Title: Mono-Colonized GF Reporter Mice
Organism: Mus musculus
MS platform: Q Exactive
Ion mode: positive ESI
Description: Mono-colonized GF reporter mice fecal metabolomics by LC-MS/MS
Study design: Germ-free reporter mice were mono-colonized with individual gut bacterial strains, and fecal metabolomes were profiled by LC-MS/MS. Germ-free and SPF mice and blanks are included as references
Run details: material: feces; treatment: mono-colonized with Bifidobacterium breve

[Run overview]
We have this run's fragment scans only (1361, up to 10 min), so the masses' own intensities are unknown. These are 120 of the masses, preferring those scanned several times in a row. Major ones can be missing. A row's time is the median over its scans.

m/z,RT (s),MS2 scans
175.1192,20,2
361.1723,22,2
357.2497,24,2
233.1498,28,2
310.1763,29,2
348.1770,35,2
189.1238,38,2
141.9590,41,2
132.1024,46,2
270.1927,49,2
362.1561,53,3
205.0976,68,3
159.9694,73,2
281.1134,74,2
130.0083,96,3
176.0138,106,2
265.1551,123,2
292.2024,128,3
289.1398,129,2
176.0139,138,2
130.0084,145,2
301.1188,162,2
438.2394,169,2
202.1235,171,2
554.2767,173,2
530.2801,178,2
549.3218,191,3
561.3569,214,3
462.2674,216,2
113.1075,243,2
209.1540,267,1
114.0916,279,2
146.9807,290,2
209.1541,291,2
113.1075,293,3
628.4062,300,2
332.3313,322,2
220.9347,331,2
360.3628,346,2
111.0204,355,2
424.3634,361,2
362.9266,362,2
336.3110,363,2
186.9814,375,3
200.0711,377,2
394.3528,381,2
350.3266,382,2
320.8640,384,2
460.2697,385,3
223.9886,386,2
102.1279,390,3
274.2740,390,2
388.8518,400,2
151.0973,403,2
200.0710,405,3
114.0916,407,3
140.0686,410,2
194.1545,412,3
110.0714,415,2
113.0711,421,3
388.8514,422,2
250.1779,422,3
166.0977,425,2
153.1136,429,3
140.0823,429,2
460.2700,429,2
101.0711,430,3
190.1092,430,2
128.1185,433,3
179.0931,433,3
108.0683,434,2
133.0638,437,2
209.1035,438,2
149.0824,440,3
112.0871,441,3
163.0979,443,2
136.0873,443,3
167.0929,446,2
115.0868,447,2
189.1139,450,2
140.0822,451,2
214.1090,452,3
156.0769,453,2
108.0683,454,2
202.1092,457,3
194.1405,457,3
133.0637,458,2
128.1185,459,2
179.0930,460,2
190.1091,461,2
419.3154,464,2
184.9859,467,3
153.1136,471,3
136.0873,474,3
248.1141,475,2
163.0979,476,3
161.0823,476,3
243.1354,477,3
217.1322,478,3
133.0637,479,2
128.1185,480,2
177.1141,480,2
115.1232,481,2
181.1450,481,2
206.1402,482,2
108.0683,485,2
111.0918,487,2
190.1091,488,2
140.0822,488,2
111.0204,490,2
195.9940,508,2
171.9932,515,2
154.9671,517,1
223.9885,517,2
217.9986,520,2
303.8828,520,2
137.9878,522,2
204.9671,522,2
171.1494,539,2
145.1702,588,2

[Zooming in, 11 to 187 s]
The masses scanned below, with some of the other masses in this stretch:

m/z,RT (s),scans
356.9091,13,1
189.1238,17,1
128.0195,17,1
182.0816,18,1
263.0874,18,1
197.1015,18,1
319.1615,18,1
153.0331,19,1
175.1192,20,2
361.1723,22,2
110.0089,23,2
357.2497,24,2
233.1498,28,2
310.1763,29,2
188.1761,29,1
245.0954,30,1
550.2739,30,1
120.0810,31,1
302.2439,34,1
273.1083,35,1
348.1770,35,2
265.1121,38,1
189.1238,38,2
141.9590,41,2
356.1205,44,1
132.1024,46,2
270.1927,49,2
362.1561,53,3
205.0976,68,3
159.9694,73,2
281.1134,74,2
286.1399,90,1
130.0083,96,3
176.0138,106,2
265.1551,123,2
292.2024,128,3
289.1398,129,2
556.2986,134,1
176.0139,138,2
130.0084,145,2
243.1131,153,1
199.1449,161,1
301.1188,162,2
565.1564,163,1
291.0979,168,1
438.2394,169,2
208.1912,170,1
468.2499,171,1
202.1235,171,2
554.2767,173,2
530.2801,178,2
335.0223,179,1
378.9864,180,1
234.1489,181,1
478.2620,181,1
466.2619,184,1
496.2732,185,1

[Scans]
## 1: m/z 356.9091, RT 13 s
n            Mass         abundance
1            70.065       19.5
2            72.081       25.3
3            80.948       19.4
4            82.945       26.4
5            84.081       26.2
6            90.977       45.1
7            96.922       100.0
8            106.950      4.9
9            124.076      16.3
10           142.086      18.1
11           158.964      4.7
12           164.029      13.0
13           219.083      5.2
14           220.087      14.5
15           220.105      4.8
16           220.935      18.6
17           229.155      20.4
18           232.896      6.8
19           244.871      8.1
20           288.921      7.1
By mass alone: 124.076 C7H10NO+, 84.081 C5H10N+, 72.081 C4H10N+, 70.065 C4H8N+. Commonly read as 84.081 (lysine or pipecolate immonium), 70.065 (proline immonium), though other structures fit.

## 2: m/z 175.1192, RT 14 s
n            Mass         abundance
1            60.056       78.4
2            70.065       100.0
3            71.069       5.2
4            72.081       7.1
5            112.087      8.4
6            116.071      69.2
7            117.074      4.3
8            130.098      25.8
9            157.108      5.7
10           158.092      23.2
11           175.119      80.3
Neutral formula C6H14N4O2 ([M+H]+); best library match Arginine, SMILES C(=O)(O)C(N)CCCNC(=N)N.
Peak assignments: 70.065 C4H8N+; 72.081 C4H10N+; 112.087 C5H10N3+; 116.071 C5H10NO2+; 130.098 C5H12N3O+; 157.108 C6H13N4O+; 158.092 C6H12N3O2+; 175.119 C6H15N4O2+ precursor

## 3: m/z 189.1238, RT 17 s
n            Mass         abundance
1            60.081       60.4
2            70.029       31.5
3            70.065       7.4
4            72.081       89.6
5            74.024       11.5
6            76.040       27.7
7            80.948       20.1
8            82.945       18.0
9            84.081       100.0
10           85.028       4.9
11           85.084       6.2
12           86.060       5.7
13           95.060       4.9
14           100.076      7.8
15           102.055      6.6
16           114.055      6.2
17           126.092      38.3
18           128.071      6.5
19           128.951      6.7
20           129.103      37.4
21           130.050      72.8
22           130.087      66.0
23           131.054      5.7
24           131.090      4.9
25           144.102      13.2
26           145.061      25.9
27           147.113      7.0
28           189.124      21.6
C8H17N2O3+; most likely C8H16N2O3 as [M+H]+. No structure assigned. (p = 0.74). Likely class: Carboxylic acids and derivatives.
Peak assignments: 60.081 C3H10N+; 70.029 C3H4NO+; 70.065 C4H8N+; 72.081 C4H10N+; 74.024 C2H4NO2+; 76.040 C2H6NO2+; 84.081 C5H10N+; 85.028 C4H5O2+; 86.060 C4H8NO+; 95.060 C5H7N2+; 100.076 C5H10NO+; 102.055 C4H8NO2+; 114.055 C5H8NO2+; 126.092 C7H12NO+; 128.071 C6H10NO2+; 129.103 C6H13N2O+; 130.050 C5H8NO3+; 130.087 C6H12NO2+; 144.102 C7H14NO2+; 145.061 C5H9N2O3+; 147.113 C6H15N2O2+; 189.124 C8H17N2O3+ precursor
Possible structures for C8H16N2O3 [M+H]+ (probability): 0.09 N-alpha-acetyllysine, CC(=O)NC(CCCCN)C(=O)O; 0.03 CC(C)NC(=O)CCC(N)C(=O)O; 0.88 none of these

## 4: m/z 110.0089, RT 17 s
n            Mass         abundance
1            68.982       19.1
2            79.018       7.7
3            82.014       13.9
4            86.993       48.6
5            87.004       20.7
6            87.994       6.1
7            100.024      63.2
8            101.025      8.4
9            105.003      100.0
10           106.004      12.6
Probably not a sample metabolite as such: magnesium adduct ion, MgC3H4NO2+. (p = 0.96)

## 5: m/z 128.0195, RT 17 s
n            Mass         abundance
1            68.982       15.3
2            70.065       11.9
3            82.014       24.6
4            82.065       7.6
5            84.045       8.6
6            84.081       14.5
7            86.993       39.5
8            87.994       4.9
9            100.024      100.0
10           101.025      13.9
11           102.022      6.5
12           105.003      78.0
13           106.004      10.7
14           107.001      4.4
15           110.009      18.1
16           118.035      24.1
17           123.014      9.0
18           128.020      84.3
Probably not a sample metabolite as such: magnesium adduct ion, MgC3H6NO3+. (p = 0.73)

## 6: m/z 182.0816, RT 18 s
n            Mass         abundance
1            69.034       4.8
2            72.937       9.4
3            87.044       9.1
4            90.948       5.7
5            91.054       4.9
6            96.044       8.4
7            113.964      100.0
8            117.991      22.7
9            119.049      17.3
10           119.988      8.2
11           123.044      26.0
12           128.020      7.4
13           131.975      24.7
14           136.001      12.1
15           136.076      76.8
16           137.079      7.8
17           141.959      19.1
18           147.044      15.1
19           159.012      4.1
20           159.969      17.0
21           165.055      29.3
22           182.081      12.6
Composition C9H12NO3+; not identified further. Some main peaks are unassigned, so the spectrum may be mixed.

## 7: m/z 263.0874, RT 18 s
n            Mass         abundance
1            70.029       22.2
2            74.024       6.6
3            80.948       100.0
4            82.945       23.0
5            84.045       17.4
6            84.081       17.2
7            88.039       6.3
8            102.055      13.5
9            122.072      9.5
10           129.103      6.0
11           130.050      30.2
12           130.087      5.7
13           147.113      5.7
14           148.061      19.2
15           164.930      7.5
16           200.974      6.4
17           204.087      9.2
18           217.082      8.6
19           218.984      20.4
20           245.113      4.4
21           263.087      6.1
C9H15N2O7+; most likely C9H14N2O7 as [M+H]+. No structure assigned. Some main peaks are unassigned, so the spectrum may be mixed.

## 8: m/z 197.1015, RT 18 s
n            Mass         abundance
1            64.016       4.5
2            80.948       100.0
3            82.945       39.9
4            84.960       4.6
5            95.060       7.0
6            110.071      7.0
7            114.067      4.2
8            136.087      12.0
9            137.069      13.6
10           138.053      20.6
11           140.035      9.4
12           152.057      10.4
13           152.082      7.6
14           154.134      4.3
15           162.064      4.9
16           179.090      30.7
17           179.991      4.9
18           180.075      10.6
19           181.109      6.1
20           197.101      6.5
Comes out with scan 2, and the two masses fit one molecule, C6H14N4O2, as [M+H]+ there and [M+Na]+ here. So this ion is probably C6H14N4NaO2+.

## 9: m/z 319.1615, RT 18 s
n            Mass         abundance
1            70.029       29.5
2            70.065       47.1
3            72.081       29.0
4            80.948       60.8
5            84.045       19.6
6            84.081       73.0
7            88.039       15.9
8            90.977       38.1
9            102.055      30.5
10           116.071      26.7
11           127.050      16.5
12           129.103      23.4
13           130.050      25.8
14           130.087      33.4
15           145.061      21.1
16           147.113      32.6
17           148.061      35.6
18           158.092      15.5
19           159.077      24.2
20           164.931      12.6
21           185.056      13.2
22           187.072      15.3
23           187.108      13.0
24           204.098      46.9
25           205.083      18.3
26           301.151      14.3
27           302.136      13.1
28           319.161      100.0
Composition C12H23N4O6+; not identified further. (p = 0.98).
Peak assignments: 70.029 C3H4NO+; 70.065 C4H8N+; 72.081 C4H10N+; 84.045 C4H6NO+; 84.081 C5H10N+; 88.039 C3H6NO2+; 102.055 C4H8NO2+; 116.071 C5H10NO2+; 127.050 C5H7N2O2+; 129.103 C6H13N2O+; 130.050 C5H8NO3+; 130.087 C6H12NO2+; 145.061 C5H9N2O3+; 147.113 C6H15N2O2+; 148.061 C5H10NO4+; 158.092 C6H12N3O2+; 159.077 C6H11N2O3+; 185.056 C7H9N2O4+; 187.072 C7H11N2O4+; 187.108 C8H15N2O3+; 204.098 C7H14N3O4+; 205.083 C7H13N2O5+; 301.151 C12H21N4O5+; 302.136 C12H20N3O6+; 319.161 C12H23N4O6+ precursor

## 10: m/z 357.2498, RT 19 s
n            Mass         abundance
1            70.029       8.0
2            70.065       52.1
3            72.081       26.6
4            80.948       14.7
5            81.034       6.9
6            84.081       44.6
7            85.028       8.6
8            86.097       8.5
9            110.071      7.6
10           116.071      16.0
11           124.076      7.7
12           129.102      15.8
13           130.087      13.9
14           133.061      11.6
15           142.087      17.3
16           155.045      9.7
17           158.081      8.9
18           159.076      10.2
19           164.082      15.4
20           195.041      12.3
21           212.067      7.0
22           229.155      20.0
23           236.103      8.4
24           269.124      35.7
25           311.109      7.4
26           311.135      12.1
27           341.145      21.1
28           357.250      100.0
Ion formula probably C17H33N4O4+. This scan alone may not settle the call. (p = 0.71).
Peak assignments: 70.029 C3H4NO+; 70.065 C4H8N+; 72.081 C4H10N+; 81.034 C5H5O+; 84.081 C5H10N+; 85.028 C4H5O2+; 86.097 C5H12N+; 110.071 C5H8N3+; 116.071 C5H10NO2+; 124.076 C7H10NO+; 129.102 C6H13N2O+; 130.087 C6H12NO2+; 133.061 C4H9N2O3+; 142.087 C7H12NO2+; 155.045 C6H7N2O3+; 158.081 C7H12NO3+; 159.076 C6H11N2O3+; 164.082 C8H10N3O+; 195.041 C8H7N2O4+; 229.155 C11H21N2O3+; 357.250 C17H33N4O4+ precursor
Possible structures for C17H32N4O4 [M+H]+ (probability): 0.09 Pro-Lys-Ile, CCC(C)C(NC(=O)C(CCCCN)NC(=O)C1CCCN1)C(=O)O; 0.04 Ile-Lys-Pro, CCC(C)C(N)C(=O)NC(CCCCN)C(=O)N1CCCC1C(=O)O; 0.04 Lys-Ile-Pro, CCC(C)C(NC(=O)C(N)CCCCN)C(=O)N1CCCC1C(=O)O; 0.04 prolylisoleucyllysine, CCC(C)C(NC(=O)C1CCCN1)C(=O)NC(CCCCN)C(=O)O; 0.79 none of these

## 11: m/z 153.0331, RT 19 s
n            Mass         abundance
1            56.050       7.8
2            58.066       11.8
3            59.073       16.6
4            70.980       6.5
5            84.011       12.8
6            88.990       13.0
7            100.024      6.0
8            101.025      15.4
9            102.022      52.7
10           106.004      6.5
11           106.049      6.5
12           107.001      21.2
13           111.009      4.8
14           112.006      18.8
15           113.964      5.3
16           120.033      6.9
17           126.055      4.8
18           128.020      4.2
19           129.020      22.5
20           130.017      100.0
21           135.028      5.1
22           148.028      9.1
Probably not a sample metabolite as such: magnesium adduct ion, MgC5H9N2S+. (p = 0.62)

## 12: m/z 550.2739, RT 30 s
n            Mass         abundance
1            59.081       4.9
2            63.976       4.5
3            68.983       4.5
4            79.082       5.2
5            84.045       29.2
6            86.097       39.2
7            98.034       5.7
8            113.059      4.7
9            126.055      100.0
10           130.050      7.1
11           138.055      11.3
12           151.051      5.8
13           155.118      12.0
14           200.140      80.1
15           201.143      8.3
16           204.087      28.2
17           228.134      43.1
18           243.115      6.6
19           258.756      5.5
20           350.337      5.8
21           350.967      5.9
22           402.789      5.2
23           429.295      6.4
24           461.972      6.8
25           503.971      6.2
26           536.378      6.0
C22H40N5O11+; most likely C22H39N5O11 as [M+H]+. No structure assigned. (p = 0.94).
Peak assignments: 84.045 C4H6NO+; 86.097 C5H12N+; 113.059 C6H9O2+; 126.055 C6H8NO2+; 130.050 C5H8NO3+; 138.055 C7H8NO2+; 151.051 C7H7N2O2+; 155.118 C8H15N2O+; 200.140 C9H18N3O2+; 204.087 C8H14NO5+; 228.134 C10H18N3O3+
Possible structures for C22H39N5O11 [M+H]+ (probability): 0.08 CCC(C)C(NC(=O)C(N)CC(=O)NC1OC(CO)C(O)C(O)C1NC(C)=O)C(=O)NC(C(=O)O)C(C)O (in silico); 0.03 CCC(C)C(NC(=O)C(N)CC(N)=O)C(=O)NC(C(=O)O)C(C)OC1OC(CO)C(O)C(O)C1NC(C)=O (in silico); 0.89 none of these

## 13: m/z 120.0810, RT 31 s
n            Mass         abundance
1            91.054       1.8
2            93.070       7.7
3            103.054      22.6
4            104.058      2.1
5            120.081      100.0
Composition C8H10N+; not identified further. Possibly formed in the source. (p = 1.00).
Peak assignments: 91.054 C7H7+; 93.070 C7H9+; 103.054 C8H7+; 120.081 C8H10N+ precursor

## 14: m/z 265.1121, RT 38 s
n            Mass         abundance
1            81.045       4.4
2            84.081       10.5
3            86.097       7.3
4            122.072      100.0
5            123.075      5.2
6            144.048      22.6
Composition C12H17N4OS+; not identified further. (p = 1.00).
Peak assignments: 81.045 C4H5N2+; 84.081 C5H10N+; 86.097 C5H12N+; 122.072 C6H8N3+; 144.048 C6H10NOS+

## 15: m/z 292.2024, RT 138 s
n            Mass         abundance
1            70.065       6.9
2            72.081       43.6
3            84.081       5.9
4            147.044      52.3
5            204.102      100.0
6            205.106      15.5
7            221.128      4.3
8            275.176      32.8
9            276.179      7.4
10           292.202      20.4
Level 3: related to the [M+H]+ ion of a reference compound, NCCCCNCCCNC(=O)C=Cc1ccccc1, with +O (+15.9949 Da). Formula C16H25N3O2, [M+H]+. Most simply an extra oxygen (hydroxylated or oxidized form), position undetermined. The link is tentative.
Peak assignments: 72.081 C4H10N+; 147.044 C9H7O2+; 204.102 C12H14NO2+; 221.128 C12H17N2O2+; 275.176 C16H23N2O2+; 292.202 C16H26N3O2+ precursor

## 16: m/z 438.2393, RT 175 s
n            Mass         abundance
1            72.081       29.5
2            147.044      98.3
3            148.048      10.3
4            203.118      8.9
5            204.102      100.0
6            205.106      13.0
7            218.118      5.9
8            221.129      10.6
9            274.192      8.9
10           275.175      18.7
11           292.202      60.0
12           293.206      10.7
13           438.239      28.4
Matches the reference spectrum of Dicoumaroyl Spermidine. Formula C25H31N3O4, ion [M+H]+, structure O=C(C=Cc1ccc(O)cc1)NCCCNCCCCNC(=O)C=Cc1ccc(O)cc1.
Peak assignments: 72.081 C4H10N+; 147.044 C9H7O2+ coumaroyl acylium; 203.118 C12H15N2O+; 204.102 C12H14NO2+; 221.129 C12H17N2O2+; 274.192 C16H24N3O+; 275.175 C16H23N2O2+; 292.202 C16H26N3O2+; 438.239 C25H32N3O4+ precursor

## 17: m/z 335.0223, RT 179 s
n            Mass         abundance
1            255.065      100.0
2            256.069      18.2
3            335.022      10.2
C15H11O7S+; most likely C15H10O7S as [M+H]+. No structure assigned. (p = 0.99).
Peak assignments: 255.065 C15H11O4+; 335.022 C15H11O7S+ precursor
Possible structures for C15H10O7S [M+H]+ (probability): 0.19 Daidzein 4'-sulfate, O=c1c(-c2ccc(OS(=O)(=O)O)cc2)coc2cc(O)ccc12; 0.06 [3-(4-hydroxyphenyl)-4-oxochromen-7-yl] hydrogen sulfate, O=c1c(-c2ccc(O)cc2)coc2cc(OS(=O)(=O)O)ccc12; 0.75 none of these

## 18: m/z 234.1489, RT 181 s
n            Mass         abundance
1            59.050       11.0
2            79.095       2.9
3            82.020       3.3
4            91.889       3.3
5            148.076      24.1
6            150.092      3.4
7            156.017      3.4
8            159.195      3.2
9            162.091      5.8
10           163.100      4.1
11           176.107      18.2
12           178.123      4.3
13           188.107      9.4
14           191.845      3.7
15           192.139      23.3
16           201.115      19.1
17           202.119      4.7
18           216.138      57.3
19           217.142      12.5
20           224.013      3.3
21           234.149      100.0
Composition C14H20NO2+; not identified further. (p = 0.99).
Peak assignments: 59.050 C3H7O+; 148.076 C9H10NO+; 150.092 C9H12NO+; 162.091 C10H12NO+; 176.107 C11H14NO+; 178.123 C11H16NO+; 188.107 C12H14NO+; 192.139 C12H18NO+; 201.115 C13H15NO+•; 216.138 C14H18NO+; 234.149 C14H20NO2+ precursor

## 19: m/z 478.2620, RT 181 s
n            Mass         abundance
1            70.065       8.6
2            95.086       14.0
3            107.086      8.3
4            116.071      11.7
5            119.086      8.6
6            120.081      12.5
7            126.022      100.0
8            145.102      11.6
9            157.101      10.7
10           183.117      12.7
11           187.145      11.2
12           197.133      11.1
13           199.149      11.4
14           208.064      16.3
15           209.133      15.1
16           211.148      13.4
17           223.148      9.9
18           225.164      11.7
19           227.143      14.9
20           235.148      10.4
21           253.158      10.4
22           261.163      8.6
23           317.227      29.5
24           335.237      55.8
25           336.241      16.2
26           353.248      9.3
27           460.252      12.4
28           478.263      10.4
Composition C26H40NO5S+; not identified further. (p = 1.00).
Peak assignments: 70.065 C4H8N+; 95.086 C7H11+; 107.086 C8H11+; 116.071 C5H10NO2+; 119.086 C9H11+; 120.081 C8H10N+; 126.022 C2H8NO3S+; 145.102 C11H13+; 157.101 C12H13+; 183.117 C14H15+; 197.133 C15H17+; 199.149 C15H19+; 208.064 C7H14NO4S+; 209.133 C16H17+; 211.148 C16H19+; 223.148 C17H19+; 225.164 C17H21+; 227.143 C16H19O+; 235.148 C18H19+; 253.158 C18H21O+; 261.163 C20H21+; 317.227 C24H29+; 335.237 C24H31O+; 353.248 C24H33O2+; 460.252 C26H38NO4S+; 478.263 C26H40NO5S+ precursor

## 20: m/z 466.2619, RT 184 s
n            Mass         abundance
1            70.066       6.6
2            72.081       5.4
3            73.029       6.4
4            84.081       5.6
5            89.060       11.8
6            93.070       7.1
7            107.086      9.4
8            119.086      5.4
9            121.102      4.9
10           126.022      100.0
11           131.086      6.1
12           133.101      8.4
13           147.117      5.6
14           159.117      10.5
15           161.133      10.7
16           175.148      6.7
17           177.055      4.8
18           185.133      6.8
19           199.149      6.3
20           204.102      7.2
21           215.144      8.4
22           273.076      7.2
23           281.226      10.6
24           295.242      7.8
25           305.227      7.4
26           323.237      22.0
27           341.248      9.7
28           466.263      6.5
Composition C25H40NO5S+; not identified further. (p = 1.00). Likely class: Steroids and steroid derivatives.
Peak assignments: 70.066 C4H8N+; 72.081 C4H10N+; 73.029 C3H5O2+; 84.081 C5H10N+; 93.070 C7H9+; 107.086 C8H11+; 119.086 C9H11+; 121.102 C9H13+; 126.022 C2H8NO3S+; 131.086 C10H11+; 133.101 C10H13+; 147.117 C11H15+; 159.117 C12H15+; 161.133 C12H17+; 175.148 C13H19+; 177.055 C10H9O3+; 185.133 C14H17+; 199.149 C15H19+; 204.102 C12H14NO2+; 215.144 C15H19O+; 281.226 C21H29+; 295.242 C22H31+; 305.227 C23H29+; 323.237 C23H31O+; 341.248 C23H33O2+; 466.263 C25H40NO5S+ precursor

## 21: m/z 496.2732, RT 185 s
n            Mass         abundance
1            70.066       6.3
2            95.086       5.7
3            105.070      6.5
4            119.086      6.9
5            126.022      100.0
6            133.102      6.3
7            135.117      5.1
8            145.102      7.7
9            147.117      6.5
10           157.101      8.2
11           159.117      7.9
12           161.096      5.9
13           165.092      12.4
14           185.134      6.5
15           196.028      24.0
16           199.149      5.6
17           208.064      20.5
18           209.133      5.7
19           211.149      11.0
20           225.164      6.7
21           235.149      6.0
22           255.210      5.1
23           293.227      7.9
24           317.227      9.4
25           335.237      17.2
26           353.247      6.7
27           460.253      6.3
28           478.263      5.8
Composition C26H42NO6S+; not identified further. (p = 0.99). Likely class: Steroids and steroid derivatives.
Peak assignments: 70.066 C4H8N+; 95.086 C7H11+; 105.070 C8H9+; 119.086 C9H11+; 126.022 C2H8NO3S+; 133.102 C10H13+; 135.117 C10H15+; 145.102 C11H13+; 147.117 C11H15+; 157.101 C12H13+; 159.117 C12H15+; 161.096 C11H13O+; 165.092 C10H13O2+; 185.134 C14H17+; 196.028 C5H10NO5S+; 199.149 C15H19+; 208.064 C7H14NO4S+; 209.133 C16H17+; 211.149 C16H19+; 225.164 C17H21+; 235.149 C18H19+; 255.210 C19H27+; 293.227 C22H29+; 317.227 C24H29+; 335.237 C24H31O+; 353.247 C24H33O2+; 460.253 C26H38NO4S+; 478.263 C26H40NO5S+

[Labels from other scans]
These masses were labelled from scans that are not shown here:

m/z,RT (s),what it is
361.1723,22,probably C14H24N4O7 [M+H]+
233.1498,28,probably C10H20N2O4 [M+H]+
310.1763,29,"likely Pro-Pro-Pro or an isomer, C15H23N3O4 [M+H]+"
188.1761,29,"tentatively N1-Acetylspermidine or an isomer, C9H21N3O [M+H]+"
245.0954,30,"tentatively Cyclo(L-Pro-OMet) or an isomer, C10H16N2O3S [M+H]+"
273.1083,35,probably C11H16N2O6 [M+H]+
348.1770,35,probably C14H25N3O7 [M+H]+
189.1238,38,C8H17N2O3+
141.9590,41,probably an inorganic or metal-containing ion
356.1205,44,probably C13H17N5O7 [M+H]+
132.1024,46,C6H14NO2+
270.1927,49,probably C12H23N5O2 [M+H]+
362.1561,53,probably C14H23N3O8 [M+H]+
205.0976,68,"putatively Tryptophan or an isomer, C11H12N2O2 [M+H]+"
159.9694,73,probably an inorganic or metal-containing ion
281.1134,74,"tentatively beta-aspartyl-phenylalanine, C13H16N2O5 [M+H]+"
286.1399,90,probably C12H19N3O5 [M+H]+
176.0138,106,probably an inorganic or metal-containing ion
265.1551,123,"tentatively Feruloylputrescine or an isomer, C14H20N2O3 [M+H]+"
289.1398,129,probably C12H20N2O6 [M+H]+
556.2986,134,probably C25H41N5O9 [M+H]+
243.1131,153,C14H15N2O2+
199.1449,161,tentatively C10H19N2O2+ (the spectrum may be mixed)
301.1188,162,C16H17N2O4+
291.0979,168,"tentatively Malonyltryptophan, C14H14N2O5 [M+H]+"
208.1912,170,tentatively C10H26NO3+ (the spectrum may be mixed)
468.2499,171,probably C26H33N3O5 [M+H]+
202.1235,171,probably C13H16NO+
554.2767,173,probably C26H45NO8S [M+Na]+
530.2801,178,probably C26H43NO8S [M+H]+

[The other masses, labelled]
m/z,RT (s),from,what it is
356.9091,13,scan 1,unassigned
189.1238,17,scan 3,probably C8H16N2O3 [M+H]+
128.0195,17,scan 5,probably a magnesium adduct ion
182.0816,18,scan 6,probably C9H12NO3+ (the spectrum may be mixed)
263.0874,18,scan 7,probably C9H14N2O7 [M+H]+ (the spectrum may be mixed)
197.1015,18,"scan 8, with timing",probably [M+Na]+ of the molecule that gives 175.1192 (putatively Arginine)
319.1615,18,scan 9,C12H23N4O6+
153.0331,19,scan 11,probably a magnesium adduct ion
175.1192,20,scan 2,"putatively Arginine, C6H14N4O2 [M+H]+"
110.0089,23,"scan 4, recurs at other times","probably a magnesium adduct ion (perhaps background, or a peak's tail)"
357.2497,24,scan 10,tentatively C17H33N4O4+
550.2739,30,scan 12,probably C22H39N5O11 [M+H]+
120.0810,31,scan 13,C8H10N+
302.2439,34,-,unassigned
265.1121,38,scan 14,C12H17N4OS+
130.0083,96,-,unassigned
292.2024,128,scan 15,probably C16H25N3O2 [M+H]+
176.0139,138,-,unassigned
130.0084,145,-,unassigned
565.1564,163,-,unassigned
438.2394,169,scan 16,"putatively Dicoumaroyl Spermidine, C25H31N3O4 [M+H]+"
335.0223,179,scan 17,probably C15H10O7S [M+H]+
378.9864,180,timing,probably [M+2Na-H]+ of the molecule that gives 335.0223 (C15H10O7S)
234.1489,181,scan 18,C14H20NO2+
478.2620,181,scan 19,C26H40NO5S+
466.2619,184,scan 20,C25H40NO5S+
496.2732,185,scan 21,C26H42NO6S+

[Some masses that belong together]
- At 20 s, 2 masses probably come from one molecule, putatively Arginine (C6H14N4O2): 175.1192 [M+H]+ and 197.1015 [M+Na]+.
- At 179 s, 2 masses probably come from one molecule, C15H10O7S: 335.0223 [M+H]+ and 378.9864 [M+2Na-H]+.